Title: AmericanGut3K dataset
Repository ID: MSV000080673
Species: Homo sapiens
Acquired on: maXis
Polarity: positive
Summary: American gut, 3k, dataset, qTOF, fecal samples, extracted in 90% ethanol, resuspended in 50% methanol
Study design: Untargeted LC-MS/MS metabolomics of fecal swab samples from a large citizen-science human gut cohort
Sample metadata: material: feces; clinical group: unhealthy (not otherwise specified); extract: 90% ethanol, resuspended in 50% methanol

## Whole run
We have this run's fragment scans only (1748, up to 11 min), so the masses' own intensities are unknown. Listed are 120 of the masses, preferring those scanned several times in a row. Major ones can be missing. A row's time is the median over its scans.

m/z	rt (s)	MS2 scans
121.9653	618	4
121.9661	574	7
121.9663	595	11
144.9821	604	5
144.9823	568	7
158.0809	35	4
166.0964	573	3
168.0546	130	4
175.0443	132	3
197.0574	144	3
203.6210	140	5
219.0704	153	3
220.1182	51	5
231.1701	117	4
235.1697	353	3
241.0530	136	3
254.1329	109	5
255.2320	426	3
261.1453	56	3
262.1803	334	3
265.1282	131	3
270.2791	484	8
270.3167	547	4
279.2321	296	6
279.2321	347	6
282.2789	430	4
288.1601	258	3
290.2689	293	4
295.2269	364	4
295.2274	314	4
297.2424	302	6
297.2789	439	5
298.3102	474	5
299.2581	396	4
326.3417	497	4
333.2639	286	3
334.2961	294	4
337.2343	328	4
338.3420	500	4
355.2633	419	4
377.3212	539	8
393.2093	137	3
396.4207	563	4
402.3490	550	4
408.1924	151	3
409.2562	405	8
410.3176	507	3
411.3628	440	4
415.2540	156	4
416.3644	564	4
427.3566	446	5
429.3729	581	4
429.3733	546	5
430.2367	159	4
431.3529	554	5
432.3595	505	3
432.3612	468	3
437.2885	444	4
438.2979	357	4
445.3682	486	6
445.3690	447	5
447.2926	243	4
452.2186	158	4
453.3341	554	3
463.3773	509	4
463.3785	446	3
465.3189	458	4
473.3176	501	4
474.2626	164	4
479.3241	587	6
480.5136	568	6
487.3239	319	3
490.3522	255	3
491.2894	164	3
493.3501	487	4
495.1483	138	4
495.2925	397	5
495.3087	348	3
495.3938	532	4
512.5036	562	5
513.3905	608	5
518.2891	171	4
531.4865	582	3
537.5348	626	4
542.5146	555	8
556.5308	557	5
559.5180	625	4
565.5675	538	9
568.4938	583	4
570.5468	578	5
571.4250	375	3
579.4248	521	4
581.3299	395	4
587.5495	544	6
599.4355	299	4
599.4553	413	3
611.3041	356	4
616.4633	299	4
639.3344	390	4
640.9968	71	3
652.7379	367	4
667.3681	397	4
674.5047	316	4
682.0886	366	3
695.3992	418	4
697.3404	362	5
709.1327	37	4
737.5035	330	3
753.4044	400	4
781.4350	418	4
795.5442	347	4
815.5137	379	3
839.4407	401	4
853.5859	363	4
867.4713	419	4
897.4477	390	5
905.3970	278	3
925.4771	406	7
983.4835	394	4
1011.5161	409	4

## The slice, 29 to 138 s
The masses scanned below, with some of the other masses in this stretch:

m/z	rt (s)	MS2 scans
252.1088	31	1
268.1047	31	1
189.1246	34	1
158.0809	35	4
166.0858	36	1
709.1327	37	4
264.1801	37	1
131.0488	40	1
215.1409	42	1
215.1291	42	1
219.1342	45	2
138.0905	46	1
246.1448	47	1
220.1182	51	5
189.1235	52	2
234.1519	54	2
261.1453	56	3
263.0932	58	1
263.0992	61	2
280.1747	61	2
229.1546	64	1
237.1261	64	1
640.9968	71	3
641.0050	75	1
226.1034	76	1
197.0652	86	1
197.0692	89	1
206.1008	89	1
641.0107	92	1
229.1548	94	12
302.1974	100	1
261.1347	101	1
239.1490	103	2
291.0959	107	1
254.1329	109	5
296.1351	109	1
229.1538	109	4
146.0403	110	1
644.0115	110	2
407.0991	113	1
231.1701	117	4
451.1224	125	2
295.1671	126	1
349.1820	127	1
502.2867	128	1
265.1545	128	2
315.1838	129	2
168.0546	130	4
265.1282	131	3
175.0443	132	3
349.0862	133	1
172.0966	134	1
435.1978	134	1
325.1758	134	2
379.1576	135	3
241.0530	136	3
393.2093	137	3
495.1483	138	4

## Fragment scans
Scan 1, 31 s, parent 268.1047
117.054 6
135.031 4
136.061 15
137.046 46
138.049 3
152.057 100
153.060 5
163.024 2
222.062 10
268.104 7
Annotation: Likely formula C10H13N5O4 ([M+H]+, ion C10H14N5O4+). Likely class: Purine nucleosides.
Possible structures for C10H13N5O4 [M+H]+ (probability):
- 2'-Deoxyguanosine, N=c1nc(O)c2ncn(C3CC(O)C(CO)O3)c2[nH]1, p=0.14
- none of these, p=0.86
Assigned peaks:
- 268.104 = precursor
- 222.062 = C8H8N5O3+ (C2H6O lost)
- 152.057 = C5H6N5O+
- 137.046 = C5H5N4O+
- 136.061 = C5H6N5+
- 117.054 = C5H9O3+

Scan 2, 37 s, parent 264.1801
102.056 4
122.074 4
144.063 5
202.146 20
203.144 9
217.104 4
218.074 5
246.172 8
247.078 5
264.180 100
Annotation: Fragments with one fitting formula: 102.056 C4H8NO2+.

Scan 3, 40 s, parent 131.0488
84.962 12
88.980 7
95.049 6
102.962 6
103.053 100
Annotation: The ion is C9H7O+.
Assigned peaks:
- 103.053 = C8H7+ (CO lost)

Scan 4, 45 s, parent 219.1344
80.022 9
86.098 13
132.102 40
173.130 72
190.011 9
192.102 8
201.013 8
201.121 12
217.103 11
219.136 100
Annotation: Precursor loses CH2O2 to 173.130. Fragments with one fitting formula: 132.102 C6H14NO2+.

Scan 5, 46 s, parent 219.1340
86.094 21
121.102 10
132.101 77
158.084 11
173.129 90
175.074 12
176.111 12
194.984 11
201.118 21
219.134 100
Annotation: Likely formula C9H18N2O4 ([M+H]+, ion C9H19N2O4+). Likely class: Carboxylic acids and derivatives.
Assigned peaks:
- 219.134 = precursor
- 173.129 = C8H17N2O2+ (CH2O2 lost)
- 132.101 = C6H14NO2+ (C3H5NO2 lost)

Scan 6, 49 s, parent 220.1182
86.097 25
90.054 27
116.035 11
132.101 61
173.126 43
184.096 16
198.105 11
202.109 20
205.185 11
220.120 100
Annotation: Precursor loses 2 H2O to 184.096. Fragments with one fitting formula: 90.054 C3H8NO2+, 86.097 C5H12N+.

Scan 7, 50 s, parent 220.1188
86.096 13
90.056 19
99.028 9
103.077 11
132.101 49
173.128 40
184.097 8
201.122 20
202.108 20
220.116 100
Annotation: Precursor loses H2O to 202.108, 2 H2O to 184.097. Fragments with one fitting formula: 86.096 C5H12N+.

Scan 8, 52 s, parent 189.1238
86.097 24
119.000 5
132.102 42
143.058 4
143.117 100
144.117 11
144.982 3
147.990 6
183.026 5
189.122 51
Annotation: Likely Gly-Leu, CC(C)CC(NC(=O)CN)C(=O)O or a close isomer (C8H16N2O3, [M+H]+). Likely class: Carboxylic acids and derivatives. A better scan would help confirm this.
Assigned peaks:
- 189.122 = precursor
- 143.117 = C7H15N2O+ (CH2O2 lost)
- 132.102 = C6H14NO2+ (C2H3NO lost)
- 86.097 = C5H12N+

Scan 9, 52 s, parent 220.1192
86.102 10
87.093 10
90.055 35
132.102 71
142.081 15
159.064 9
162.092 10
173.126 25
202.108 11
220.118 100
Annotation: The ion is C9H18NO5+. A better scan would help confirm this.

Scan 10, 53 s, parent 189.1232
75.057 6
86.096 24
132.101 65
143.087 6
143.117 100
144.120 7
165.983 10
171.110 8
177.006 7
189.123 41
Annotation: C8H16N2O3, seen as [M+H]+. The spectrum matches Gly-Leu, CC(C)CC(NC(=O)CN)C(=O)O (MSI level 2). Stereochemistry is not determined. Compound class: Carboxylic acids and derivatives.
Assigned peaks:
- 189.123 = precursor
- 143.117 = C7H15N2O+ (CH2O2 lost)
- 132.101 = C6H14NO2+ (C2H3NO lost)
- 86.096 = C5H12N+

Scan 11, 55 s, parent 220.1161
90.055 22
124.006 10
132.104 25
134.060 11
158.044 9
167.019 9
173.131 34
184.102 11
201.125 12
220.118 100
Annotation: Ion formula probably C12H15N2O2+. What was isolated is the M+1 isotope of that ion.

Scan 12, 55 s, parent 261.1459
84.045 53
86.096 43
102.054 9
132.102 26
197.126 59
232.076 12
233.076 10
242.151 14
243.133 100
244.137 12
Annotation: Likely formula C11H20N2O5 ([M+H]+, ion C11H21N2O5+). Likely class: Carboxylic acids and derivatives. A better scan would help confirm this.
Possible structures for C11H20N2O5 [M+H]+ (probability):
- gamma-Glutamylleucine, CC(C)CC(NC(=O)CCC(N)C(=O)O)C(=O)O, p=0.26
- Glu-Leu, CC(C)CC(NC(=O)C(N)CCC(=O)O)C(=O)O, p=0.06
- gamma-Glu-Ile, CCC(C)C(NC(=O)CCC(N)C(=O)O)C(=O)O, p=0.03
- none of these, p=0.65
Assigned peaks:
- 243.133 = C11H19N2O4+ (H2O lost)
- 132.102 = C6H14NO2+
- 102.054 = C4H8NO2+
- 86.096 = C5H12N+
- 84.045 = C4H6NO+

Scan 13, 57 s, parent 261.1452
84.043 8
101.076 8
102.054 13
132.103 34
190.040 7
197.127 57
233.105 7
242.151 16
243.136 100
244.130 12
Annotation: The ion is C11H21N2O5+. A better scan would help confirm this.

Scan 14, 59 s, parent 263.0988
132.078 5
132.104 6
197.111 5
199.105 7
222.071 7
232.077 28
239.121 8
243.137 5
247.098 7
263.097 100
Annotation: Unassigned.

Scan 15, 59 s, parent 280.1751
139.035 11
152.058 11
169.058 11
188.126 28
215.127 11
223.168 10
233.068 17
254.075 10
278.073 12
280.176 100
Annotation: Ion formula probably C12H26NO6+. A better scan would help confirm this.

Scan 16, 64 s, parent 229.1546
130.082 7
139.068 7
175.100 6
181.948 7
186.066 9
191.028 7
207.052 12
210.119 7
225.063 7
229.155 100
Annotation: Ion formula probably C11H21N2O3+. A better scan would help confirm this.

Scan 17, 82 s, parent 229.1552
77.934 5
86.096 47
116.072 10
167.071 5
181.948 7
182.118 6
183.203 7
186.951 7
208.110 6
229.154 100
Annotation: Likely formula C11H20N2O3 ([M+H]+, ion C11H21N2O3+). Likely class: Carboxylic acids and derivatives. A better scan would help confirm this.
Possible structures for C11H20N2O3 [M+H]+ (probability):
- H-Ile-Pro-OH, CCC(C)C(N)C(=O)N1CCCC1C(=O)O, p=0.06
- Leucylproline, CC(C)CC(N)C(=O)N1CCCC1C(=O)O, p=0.05
- none of these, p=0.89
Assigned peaks:
- 229.154 = precursor
- 182.118 = C10H16NO2+ (CH5NO lost)
- 86.096 = C5H12N+

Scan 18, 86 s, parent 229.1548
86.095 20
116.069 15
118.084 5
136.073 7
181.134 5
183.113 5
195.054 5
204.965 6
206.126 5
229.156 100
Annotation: Precursor loses C2H6O to 183.113.

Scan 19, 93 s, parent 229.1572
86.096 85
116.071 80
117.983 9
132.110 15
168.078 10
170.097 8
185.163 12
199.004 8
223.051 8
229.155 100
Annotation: Fragments with one fitting formula: 170.097 C12H12N+, 116.071 C5H10NO2+.

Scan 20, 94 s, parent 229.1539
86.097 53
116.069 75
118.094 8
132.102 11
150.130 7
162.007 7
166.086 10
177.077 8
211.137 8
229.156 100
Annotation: Fragments with one fitting formula: 132.102 C6H14NO2+, 116.069 C5H10NO2+, 86.097 C5H12N+. Candidate ion formulas, none certain: C11H21N2O3+ 0.19. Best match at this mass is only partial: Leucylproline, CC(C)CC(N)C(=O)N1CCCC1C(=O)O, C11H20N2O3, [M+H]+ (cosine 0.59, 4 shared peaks).

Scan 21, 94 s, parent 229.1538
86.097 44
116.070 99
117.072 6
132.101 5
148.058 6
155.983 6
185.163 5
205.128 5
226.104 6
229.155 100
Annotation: Likely formula C11H20N2O3 ([M+H]+, ion C11H21N2O3+). Likely class: Carboxylic acids and derivatives. A better scan would help confirm this.
Possible structures for C11H20N2O3 [M+H]+ (probability):
- H-Ile-Pro-OH, CCC(C)C(N)C(=O)N1CCCC1C(=O)O, p=0.17
- Leucylproline, CC(C)CC(N)C(=O)N1CCCC1C(=O)O, p=0.13
- none of these, p=0.70
Assigned peaks:
- 229.155 = precursor
- 132.101 = C6H14NO2+ (C5H7NO lost)
- 116.070 = C5H10NO2+
- 86.097 = C5H12N+

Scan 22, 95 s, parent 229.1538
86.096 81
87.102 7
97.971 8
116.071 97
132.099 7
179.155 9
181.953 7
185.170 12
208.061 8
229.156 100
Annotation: Likely formula C11H20N2O3 ([M+H]+, ion C11H21N2O3+). Likely class: Carboxylic acids and derivatives. A better scan would help confirm this.
Possible structures for C11H20N2O3 [M+H]+ (probability):
- H-Ile-Pro-OH, CCC(C)C(N)C(=O)N1CCCC1C(=O)O, p=0.09
- Leucylproline, CC(C)CC(N)C(=O)N1CCCC1C(=O)O, p=0.07
- none of these, p=0.84
Assigned peaks:
- 229.156 = precursor
- 116.071 = C5H10NO2+
- 86.096 = C5H12N+

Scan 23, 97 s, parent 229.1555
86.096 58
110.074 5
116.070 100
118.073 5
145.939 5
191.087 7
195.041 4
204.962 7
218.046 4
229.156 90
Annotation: Likely formula C11H20N2O3 ([M+H]+, ion C11H21N2O3+). Likely class: Carboxylic acids and derivatives.
Possible structures for C11H20N2O3 [M+H]+ (probability):
- H-Ile-Pro-OH, CCC(C)C(N)C(=O)N1CCCC1C(=O)O, p=0.35
- Leucylproline, CC(C)CC(N)C(=O)N1CCCC1C(=O)O, p=0.10
- none of these, p=0.55
Assigned peaks:
- 229.156 = precursor
- 116.070 = C5H10NO2+
- 86.096 = C5H12N+

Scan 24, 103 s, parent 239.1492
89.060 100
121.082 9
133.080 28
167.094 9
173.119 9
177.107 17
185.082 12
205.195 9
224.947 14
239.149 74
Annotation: Likely formula C10H22O6 ([M+H]+, ion C10H23O6+). A better scan would help confirm this.
Possible structures for C10H22O6 [M+H]+ (probability):
- pentaethylene glycol, OCCOCCOCCOCCOCCO, p=0.38
- none of these, p=0.62
Assigned peaks:
- 239.149 = precursor
- 89.060 = C4H9O2+

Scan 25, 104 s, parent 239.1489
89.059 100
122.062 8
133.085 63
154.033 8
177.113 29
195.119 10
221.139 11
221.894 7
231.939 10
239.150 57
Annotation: Likely pentaethylene glycol, OCCOCCOCCOCCOCCO or a close isomer (C10H22O6, [M+H]+). Likely class: Organooxygen compounds.
Possible structures for C10H22O6 [M+H]+ (probability):
- pentaethylene glycol, OCCOCCOCCOCCOCCO, p=0.43
- none of these, p=0.57
Assigned peaks:
- 239.150 = precursor
- 177.113 = C8H17O4+ (C2H6O2 lost)
- 89.059 = C4H9O2+

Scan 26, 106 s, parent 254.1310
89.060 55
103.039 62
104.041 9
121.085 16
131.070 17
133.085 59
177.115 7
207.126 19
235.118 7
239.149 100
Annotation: Not annotated.

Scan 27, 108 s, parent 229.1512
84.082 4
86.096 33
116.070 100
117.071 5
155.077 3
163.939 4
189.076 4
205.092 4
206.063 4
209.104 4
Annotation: Fragments with one fitting formula: 86.096 C5H12N+.

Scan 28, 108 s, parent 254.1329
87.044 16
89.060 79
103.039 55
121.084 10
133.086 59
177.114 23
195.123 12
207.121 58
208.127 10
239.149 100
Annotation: Fragments with one fitting formula: 87.044 C4H7O2+.

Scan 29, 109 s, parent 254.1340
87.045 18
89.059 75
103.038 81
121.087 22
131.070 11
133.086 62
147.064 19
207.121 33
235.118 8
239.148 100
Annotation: Probably not a sample metabolite as such: magnesium adduct ion, MgC8H21N3O3Na+.

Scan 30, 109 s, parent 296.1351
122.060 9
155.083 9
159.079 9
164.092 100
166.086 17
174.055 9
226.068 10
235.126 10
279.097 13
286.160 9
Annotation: Ion formula probably C12H18N5O4+. Likely class: Purine nucleosides.
Possible structures for C12H17N5O4 [M+H]+ (probability):
- N6,N6-Dimethyladenosine, CN(C)c1ncnc2c1ncn2C1OC(CO)C(O)C1O, p=0.34
- n6-ethyladenosine, CCNc1ncnc2c1ncn2C1OC(CO)C(O)C1O, p=0.04
- none of these, p=0.62
Assigned peaks:
- 174.055 = C10H8NO2+
- 166.086 = C9H12NO2+
- 164.092 = C7H10N5+
- 122.060 = C7H8NO+

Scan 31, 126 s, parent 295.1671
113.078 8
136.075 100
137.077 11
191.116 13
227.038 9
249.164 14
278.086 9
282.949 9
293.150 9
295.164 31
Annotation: Tentatively H-Tyr-Leu-OH, CC(C)CC(NC(=O)C(N)Cc1ccc(O)cc1)C(=O)O or a related isomer (C15H22N2O4, [M+H]+). Likely class: Carboxylic acids and derivatives. A better scan would help confirm this.
Possible structures for C15H22N2O4 [M+H]+ (probability):
- H-Tyr-Leu-OH, CC(C)CC(NC(=O)C(N)Cc1ccc(O)cc1)C(=O)O, p=0.16
- CCCCC(NC(=O)C(N)Cc1ccc(O)cc1)C(=O)O, p=0.04
- none of these, p=0.80
Assigned peaks:
- 295.164 = precursor
- 136.075 = C8H10NO+

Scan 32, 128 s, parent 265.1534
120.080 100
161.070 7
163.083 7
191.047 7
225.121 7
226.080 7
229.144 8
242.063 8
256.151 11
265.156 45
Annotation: Tentatively Phenylalanylvaline, CC(C)C(NC(=O)C(N)Cc1ccccc1)C(=O)O or a related isomer (C14H20N2O3, [M+H]+). A better scan would help confirm this.
Possible structures for C14H20N2O3 [M+H]+ (probability):
- Phenylalanylvaline, CC(C)C(NC(=O)C(N)Cc1ccccc1)C(=O)O, p=0.29
- none of these, p=0.71
Assigned peaks:
- 265.156 = precursor
- 120.080 = C8H10N+

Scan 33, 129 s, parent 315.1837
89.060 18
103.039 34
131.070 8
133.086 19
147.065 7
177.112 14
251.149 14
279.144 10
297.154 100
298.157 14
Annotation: Probably not a sample metabolite as such: magnesium adduct ion, MgC15H31O3S+.

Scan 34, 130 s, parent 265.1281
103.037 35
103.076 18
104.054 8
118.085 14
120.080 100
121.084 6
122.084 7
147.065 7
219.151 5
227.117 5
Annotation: Precursor loses C6H10O5 to 103.076. Fragments with one fitting formula: 120.080 C8H10N+, 118.085 C5H12NO2+, 103.076 C5H11O2+.

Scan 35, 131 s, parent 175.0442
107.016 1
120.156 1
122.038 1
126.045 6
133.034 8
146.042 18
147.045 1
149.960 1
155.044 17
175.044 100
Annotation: Precursor loses C2H2O to 133.034.

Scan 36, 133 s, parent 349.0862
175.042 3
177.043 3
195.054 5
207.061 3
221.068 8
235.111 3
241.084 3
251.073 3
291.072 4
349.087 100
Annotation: No annotation.

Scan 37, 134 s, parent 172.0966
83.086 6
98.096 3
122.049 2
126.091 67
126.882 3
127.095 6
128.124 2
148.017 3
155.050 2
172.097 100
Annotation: Likely formula C8H13NO3 ([M+H]+, ion C8H14NO3+). Likely class: Carboxylic acids and derivatives. A better scan would help confirm this.
Assigned peaks:
- 172.097 = precursor
- 126.091 = C7H12NO+ (CH2O2 lost)
- 98.096 = C6H12N+ (C2H2O3 lost)
- 83.086 = C6H11+ (C2H3NO3 lost)

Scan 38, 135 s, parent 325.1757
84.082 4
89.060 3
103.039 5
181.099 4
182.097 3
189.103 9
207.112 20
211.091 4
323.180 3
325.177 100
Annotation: Ion formula probably C16H25N2O5+. A better scan would help confirm this.

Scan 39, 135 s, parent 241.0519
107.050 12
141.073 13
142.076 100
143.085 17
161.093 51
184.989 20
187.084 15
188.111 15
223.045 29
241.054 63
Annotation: Precursor loses C4H8 to 184.989. Fragments with one fitting formula: 143.085 C11H11+, 107.050 C7H7O+.

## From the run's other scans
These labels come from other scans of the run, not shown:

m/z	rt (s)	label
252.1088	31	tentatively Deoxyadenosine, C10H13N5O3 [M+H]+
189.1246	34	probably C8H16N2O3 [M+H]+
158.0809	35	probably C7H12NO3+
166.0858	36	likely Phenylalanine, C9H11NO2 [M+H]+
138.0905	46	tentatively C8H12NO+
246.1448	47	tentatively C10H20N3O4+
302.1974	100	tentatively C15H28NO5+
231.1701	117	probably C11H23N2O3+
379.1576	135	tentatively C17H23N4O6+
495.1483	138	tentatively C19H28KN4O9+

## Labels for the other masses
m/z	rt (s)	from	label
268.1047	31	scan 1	probably C10H13N5O4 [M+H]+
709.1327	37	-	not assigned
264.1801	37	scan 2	not assigned
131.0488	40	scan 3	C9H7O+
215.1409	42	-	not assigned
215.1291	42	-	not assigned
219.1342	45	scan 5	probably C9H18N2O4 [M+H]+
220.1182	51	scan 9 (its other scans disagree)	probably C9H18NO5+
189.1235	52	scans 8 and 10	likely Gly-Leu or an isomer, C8H16N2O3 [M+H]+
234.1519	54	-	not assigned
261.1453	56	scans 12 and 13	probably C11H20N2O5 [M+H]+
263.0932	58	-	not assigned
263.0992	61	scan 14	not assigned
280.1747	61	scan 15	tentatively C12H26NO6+
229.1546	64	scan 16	tentatively C11H21N2O3+
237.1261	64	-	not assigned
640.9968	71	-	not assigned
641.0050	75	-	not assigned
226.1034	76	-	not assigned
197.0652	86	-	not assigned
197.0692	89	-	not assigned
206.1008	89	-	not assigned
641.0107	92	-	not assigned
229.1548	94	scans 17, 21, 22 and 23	probably C11H20N2O3 [M+H]+
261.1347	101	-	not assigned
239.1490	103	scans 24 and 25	likely pentaethylene glycol or an isomer, C10H22O6 [M+H]+, usually a lab contaminant
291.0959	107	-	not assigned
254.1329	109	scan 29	probably a magnesium adduct ion
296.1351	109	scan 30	tentatively C12H18N5O4+
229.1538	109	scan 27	not assigned
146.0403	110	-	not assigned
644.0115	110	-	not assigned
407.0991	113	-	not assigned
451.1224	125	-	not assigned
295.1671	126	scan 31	tentatively H-Tyr-Leu-OH or an isomer, C15H22N2O4 [M+H]+
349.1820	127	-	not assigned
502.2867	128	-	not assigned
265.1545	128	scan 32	tentatively Phenylalanylvaline or an isomer, C14H20N2O3 [M+H]+
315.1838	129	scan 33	probably a magnesium adduct ion, in a PEG-type series, so probably a contaminant
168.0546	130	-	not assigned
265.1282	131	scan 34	not assigned
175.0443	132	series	probably a PEG-type polymer or detergent, one of a series 44.026 Da apart in neutral mass
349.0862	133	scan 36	not assigned
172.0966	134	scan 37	probably C8H13NO3 [M+H]+
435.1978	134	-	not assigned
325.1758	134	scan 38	tentatively C16H25N2O5+
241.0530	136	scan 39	not assigned
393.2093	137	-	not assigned